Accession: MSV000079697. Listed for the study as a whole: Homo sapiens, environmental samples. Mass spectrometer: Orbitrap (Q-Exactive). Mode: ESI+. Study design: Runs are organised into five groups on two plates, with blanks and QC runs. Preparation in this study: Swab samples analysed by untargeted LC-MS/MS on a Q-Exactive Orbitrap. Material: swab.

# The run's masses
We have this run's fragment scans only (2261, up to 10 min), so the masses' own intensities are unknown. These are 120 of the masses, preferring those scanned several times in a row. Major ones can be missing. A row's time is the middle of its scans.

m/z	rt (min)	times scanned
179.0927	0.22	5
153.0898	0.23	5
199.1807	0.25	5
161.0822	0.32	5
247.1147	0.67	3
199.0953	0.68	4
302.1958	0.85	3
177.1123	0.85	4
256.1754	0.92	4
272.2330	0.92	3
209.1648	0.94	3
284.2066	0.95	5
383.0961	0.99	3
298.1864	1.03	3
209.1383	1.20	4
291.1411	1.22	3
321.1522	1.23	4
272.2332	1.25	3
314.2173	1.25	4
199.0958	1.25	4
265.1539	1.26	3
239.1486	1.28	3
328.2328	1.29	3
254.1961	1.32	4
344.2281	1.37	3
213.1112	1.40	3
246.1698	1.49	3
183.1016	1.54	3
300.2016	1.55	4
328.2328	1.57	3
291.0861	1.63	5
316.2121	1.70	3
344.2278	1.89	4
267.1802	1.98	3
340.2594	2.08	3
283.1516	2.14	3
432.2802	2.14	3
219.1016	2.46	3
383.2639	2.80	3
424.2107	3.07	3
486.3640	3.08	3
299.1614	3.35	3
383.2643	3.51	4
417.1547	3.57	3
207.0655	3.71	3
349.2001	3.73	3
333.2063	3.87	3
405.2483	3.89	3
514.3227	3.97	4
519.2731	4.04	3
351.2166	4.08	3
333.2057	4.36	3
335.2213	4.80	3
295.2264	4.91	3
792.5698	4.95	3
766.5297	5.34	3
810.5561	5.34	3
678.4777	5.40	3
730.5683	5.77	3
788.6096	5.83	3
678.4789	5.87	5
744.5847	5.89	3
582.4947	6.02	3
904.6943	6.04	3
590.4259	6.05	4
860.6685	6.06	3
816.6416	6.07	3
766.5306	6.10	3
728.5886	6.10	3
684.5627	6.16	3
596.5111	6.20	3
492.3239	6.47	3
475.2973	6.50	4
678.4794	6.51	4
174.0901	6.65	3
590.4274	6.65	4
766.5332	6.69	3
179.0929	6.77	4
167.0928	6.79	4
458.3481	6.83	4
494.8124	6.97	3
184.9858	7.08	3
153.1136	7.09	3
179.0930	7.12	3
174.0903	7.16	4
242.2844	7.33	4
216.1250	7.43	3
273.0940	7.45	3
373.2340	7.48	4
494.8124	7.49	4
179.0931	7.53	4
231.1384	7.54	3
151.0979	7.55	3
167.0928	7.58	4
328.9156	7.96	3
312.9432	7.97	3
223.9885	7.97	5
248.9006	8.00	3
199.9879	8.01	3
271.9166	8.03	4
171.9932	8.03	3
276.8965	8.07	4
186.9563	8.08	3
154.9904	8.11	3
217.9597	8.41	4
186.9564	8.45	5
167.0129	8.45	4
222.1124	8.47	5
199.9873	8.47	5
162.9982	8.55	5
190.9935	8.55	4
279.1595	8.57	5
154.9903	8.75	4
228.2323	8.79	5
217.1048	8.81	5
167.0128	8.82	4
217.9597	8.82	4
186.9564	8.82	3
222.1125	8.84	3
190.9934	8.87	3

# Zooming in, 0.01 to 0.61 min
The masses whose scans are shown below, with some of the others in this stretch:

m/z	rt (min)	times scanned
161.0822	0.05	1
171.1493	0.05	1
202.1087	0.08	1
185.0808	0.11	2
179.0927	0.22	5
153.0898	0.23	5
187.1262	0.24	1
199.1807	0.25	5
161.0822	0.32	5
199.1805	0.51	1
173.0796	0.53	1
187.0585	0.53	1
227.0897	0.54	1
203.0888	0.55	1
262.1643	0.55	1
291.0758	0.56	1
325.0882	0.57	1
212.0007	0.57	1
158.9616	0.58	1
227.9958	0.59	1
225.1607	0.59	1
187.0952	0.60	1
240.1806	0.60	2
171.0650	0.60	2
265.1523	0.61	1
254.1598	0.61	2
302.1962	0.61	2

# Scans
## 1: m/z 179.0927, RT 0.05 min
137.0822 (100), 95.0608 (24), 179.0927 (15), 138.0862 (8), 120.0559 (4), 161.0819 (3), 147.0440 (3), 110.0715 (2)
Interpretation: The ion is C8H11N4O+. Estimated probability 1.00.
Annotated peaks: 179.0927 = C8H11N4O+ precursor; 137.0822 = C6H9N4+; 95.0608 = C5H7N2+

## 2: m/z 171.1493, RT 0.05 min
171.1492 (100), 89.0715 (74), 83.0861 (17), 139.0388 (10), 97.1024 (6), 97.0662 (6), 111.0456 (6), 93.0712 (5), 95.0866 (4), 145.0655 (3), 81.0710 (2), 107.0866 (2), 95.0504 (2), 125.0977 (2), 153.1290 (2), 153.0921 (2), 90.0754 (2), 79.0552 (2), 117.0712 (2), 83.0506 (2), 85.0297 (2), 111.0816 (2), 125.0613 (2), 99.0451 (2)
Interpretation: Ion C9H19N2O+, likely [M+H]+ of C9H18N2O; structure open. Estimated probability 0.90.
Annotated peaks: 171.1492 = C9H19N2O+ precursor; 95.0866 = C7H11+; 89.0715 = C3H9N2O+; 83.0861 = C6H11+
Chance of each structure for C9H18N2O [M+H]+: 25% 3-Cyclohexyl-1,1-dimethylurea, CN(C)C(=O)NC1CCCCC1; 5% 1-Cyclohexyl-3-ethylurea, CCNC(=O)NC1CCCCC1; 70% none of these

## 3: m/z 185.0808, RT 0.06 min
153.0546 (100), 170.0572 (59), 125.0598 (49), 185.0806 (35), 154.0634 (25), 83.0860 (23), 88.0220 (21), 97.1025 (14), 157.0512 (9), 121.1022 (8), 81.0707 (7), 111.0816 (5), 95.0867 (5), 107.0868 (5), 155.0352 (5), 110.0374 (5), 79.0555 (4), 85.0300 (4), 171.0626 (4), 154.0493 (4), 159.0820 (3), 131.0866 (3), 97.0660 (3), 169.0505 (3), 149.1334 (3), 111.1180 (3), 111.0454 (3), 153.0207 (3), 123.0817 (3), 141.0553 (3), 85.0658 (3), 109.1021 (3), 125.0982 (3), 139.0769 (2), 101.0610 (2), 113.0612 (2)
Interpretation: Ion C9H13O4+, likely [M+H]+ of C9H12O4; structure open. Estimated probability 0.99. Likely class: Phenols.
Annotated peaks: 185.0806 = C9H13O4+ precursor; 170.0572 = C8H10O4+•; 154.0634 = C8H10O3+•; 153.0546 = C8H9O3+; 125.0598 = C7H9O2+; 83.0860 = C6H11+; 81.0707 = C6H9+

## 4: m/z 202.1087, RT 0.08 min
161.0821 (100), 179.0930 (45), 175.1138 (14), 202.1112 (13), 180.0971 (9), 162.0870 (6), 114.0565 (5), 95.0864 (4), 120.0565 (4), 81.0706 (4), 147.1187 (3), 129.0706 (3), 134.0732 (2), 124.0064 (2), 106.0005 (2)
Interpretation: The ion is C10H12N5+. Estimated probability 0.99.
Annotated peaks: 202.1112 = C10H12N5+ precursor; 161.0821 = C8H9N4+; 120.0565 = C6H6N3+

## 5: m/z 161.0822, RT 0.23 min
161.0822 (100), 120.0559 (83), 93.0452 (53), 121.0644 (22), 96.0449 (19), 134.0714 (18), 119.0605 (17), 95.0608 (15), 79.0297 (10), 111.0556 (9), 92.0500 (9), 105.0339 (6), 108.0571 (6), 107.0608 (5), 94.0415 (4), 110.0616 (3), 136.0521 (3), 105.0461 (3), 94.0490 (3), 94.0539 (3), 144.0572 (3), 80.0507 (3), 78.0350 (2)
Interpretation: The ion is C8H9N4+. Estimated probability 0.97.
Annotated peaks: 161.0822 = C8H9N4+ precursor; 134.0714 = C7H8N3+; 121.0644 = C6H7N3+•; 120.0559 = C6H6N3+; 119.0605 = C7H7N2+; 107.0608 = C6H7N2+; 95.0608 = C5H7N2+; 93.0452 = C5H5N2+; 92.0500 = C6H6N+; 79.0297 = C4H3N2+

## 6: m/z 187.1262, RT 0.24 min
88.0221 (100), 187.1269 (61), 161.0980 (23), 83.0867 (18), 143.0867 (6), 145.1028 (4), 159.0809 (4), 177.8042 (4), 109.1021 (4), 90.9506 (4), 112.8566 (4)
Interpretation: [M+H]+ of C9H18N2S, probably 3-cyclohexyl-1,1-dimethylthiourea, CN(C)C(=S)NC1CCCCC1. This scan alone may not settle the call. Estimated probability 0.73.
Annotated peaks: 187.1269 = C9H19N2S+ precursor; 109.1021 = C8H13+; 88.0221 = C3H6NS+
Chance of each structure for C9H18N2S [M+H]+: 73% 3-cyclohexyl-1,1-dimethylthiourea, CN(C)C(=S)NC1CCCCC1; 27% none of these

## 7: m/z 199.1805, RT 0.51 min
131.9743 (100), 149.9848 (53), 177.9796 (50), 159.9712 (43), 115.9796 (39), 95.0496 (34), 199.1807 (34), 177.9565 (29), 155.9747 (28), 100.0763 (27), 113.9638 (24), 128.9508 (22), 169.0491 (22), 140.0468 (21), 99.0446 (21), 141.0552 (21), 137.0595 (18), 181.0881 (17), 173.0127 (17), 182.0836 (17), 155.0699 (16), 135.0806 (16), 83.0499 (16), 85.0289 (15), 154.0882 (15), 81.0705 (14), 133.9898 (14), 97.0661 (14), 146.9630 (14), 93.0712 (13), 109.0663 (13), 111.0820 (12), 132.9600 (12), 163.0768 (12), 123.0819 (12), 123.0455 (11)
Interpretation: Likely inorganic or metal-containing ion. This scan alone may not settle the call. Estimated probability 0.74.

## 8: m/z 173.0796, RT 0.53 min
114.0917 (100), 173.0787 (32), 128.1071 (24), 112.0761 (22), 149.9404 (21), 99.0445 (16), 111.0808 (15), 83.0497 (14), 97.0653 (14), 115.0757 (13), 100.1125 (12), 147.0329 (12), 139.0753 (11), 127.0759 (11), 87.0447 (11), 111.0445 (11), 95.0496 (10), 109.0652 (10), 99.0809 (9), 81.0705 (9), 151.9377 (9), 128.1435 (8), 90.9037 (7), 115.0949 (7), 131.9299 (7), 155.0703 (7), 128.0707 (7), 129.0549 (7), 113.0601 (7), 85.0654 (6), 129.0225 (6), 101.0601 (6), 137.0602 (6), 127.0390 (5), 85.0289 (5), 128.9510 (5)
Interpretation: Small ions: 155.0703 C8H11O3+, 129.0549 C6H9O3+, 128.0707 C6H10NO2+, 127.0759 C7H11O2+, 127.0390 C6H7O3+, 115.0757 C6H11O2+, 113.0601 C6H9O2+, 112.0761 C6H10NO+, 111.0808 C7H11O+, 111.0445 C6H7O2+, 109.0652 C7H9O+, 101.0601 C5H9O2+, 99.0809 C6H11O+, 99.0445 C5H7O2+, 97.0653 C6H9O+, 95.0496 C6H7O+, 87.0447 C4H7O2+, 85.0654 C5H9O+, 85.0289 C4H5O2+, 83.0497 C5H7O+, 81.0705 C6H9+. No formula scored well. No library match.

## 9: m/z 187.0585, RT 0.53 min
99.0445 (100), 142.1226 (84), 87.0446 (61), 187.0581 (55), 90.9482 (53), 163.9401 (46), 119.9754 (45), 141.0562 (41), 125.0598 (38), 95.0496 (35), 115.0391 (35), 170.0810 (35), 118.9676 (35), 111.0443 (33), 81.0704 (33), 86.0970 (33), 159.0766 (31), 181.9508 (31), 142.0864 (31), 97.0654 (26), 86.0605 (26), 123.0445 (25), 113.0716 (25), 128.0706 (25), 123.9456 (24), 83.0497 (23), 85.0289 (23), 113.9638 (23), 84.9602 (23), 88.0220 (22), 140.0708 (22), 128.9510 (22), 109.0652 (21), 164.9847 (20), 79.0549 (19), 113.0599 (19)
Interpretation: Small ions: 125.0598 C7H9O2+, 115.0391 C5H7O3+, 113.0716 C5H9N2O+, 113.0599 C6H9O2+, 111.0443 C6H7O2+, 109.0652 C7H9O+, 99.0445 C5H7O2+, 95.0496 C6H7O+, 87.0446 C4H7O2+. No formula scored well. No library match.

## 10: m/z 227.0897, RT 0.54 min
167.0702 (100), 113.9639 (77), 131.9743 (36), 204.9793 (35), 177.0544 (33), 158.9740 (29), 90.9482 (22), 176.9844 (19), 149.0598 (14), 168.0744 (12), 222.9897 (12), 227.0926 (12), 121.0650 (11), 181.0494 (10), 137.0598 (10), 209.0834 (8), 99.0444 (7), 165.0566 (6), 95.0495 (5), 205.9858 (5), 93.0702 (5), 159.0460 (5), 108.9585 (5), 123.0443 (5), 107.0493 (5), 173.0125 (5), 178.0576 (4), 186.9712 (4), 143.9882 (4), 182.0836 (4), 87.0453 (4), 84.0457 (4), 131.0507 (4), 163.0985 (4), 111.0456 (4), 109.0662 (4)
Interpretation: Ion C11H15O5+, likely [M+H]+ of C11H14O5; structure open. Much of the strong signal is not assigned to this ion.

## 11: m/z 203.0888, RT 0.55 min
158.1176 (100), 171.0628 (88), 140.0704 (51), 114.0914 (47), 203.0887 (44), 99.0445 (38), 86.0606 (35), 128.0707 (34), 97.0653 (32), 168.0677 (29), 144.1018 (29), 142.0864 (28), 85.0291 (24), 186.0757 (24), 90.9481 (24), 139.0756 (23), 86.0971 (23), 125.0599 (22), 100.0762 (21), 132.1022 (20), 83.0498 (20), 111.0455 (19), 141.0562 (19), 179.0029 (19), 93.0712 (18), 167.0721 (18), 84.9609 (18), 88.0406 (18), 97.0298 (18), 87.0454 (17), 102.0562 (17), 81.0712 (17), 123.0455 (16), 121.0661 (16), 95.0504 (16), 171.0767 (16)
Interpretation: Losses from the precursor: CH4O to 171.0628. Small ions: 171.0767 C7H11N2O3+, 128.0707 C6H10NO2+, 100.0762 C5H10NO+. No formula scored well. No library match.

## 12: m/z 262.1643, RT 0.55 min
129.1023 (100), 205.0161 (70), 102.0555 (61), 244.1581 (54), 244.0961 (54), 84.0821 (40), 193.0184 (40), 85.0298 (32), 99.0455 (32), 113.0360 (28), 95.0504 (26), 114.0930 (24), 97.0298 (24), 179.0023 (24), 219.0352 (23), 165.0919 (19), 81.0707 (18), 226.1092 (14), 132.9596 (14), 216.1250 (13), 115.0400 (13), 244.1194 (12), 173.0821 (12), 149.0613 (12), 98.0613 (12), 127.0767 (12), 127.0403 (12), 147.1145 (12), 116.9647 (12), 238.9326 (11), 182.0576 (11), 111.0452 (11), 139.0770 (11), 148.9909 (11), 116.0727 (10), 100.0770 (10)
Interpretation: Ion formula probably C12H24NO5+. This scan alone may not settle the call. Much of the strong signal is not assigned to this ion.

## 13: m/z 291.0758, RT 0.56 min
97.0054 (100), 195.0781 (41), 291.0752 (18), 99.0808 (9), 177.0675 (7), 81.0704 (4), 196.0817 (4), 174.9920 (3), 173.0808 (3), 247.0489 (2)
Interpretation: Formula candidates: C8H21O7P2+, score 0.87. Top candidate: [M+H]+ of C8H20O7P2. If C8H21O7P2+: assigned ions: 195.0781 C7H16O4P+, 177.0675 C7H14O3P+, 99.0808 C6H11O+, 97.0054 CH6O3P+, 81.0704 C6H9+. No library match.

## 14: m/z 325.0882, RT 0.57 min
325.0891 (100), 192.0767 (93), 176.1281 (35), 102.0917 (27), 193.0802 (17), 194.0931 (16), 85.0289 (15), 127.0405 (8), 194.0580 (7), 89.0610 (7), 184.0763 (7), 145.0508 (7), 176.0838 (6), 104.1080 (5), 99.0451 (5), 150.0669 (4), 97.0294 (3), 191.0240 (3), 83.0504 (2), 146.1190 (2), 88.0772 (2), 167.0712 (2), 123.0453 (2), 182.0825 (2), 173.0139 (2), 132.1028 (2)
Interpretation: Ion formula probably C13H18NaO8+. This scan alone may not settle the call. Estimated probability 0.79.
Annotated peaks: 325.0891 = C13H18NaO8+ precursor; 194.0931 = C11H14O3+•; 99.0451 = C5H7O2+; 85.0289 = C4H5O2+

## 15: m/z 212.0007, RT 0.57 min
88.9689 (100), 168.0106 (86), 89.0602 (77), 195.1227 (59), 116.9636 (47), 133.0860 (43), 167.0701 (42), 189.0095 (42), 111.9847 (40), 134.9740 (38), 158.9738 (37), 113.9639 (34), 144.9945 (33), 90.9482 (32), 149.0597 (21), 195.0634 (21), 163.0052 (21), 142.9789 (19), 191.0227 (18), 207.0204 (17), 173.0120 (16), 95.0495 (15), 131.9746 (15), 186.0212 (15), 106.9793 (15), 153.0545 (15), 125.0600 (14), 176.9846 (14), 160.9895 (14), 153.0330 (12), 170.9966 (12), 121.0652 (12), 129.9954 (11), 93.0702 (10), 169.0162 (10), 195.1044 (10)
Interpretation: Likely iron adduct ion: FeC7H10NO3+. Estimated probability 0.93.

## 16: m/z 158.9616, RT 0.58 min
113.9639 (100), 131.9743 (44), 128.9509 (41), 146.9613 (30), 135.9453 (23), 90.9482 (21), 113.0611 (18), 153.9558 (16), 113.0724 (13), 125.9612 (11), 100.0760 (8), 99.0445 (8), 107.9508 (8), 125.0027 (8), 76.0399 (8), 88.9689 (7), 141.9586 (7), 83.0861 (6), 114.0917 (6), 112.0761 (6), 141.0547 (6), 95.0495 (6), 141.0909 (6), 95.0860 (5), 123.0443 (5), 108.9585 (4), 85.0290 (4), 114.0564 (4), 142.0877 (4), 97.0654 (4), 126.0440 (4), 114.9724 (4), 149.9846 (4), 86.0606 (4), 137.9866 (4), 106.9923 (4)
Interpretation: Likely salt cluster ion. Estimated probability 0.80.

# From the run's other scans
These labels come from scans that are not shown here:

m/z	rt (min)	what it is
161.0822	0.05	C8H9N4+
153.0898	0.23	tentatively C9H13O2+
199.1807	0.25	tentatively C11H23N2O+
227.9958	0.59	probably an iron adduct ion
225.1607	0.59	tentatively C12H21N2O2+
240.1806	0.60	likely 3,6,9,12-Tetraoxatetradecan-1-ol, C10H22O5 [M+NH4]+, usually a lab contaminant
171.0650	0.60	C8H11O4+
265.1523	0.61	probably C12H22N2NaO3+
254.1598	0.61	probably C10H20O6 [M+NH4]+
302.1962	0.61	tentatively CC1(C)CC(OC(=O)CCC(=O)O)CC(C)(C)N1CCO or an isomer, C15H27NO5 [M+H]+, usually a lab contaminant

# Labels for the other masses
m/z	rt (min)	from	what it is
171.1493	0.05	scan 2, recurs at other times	probably C9H18N2O [M+H]+ (perhaps background, or a peak's tail)
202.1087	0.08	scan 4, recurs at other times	C10H12N5+ (perhaps background, or a peak's tail)
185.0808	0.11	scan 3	probably C9H12O4 [M+H]+
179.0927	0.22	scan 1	C8H11N4O+
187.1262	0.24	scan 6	likely 3-cyclohexyl-1,1-dimethylthiourea, C9H18N2S [M+H]+
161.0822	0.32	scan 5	C8H9N4+
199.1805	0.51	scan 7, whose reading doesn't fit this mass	unknown
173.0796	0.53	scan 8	unknown
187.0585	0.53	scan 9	unknown
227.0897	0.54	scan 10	probably C11H14O5 [M+H]+ (the spectrum may be mixed)
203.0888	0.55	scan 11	unknown
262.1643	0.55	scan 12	tentatively C12H24NO5+ (the spectrum may be mixed)
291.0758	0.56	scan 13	unknown
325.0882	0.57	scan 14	tentatively C13H18NaO8+
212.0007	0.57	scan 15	probably an iron adduct ion
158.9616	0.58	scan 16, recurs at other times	probably a salt cluster ion (perhaps background, or a peak's tail)
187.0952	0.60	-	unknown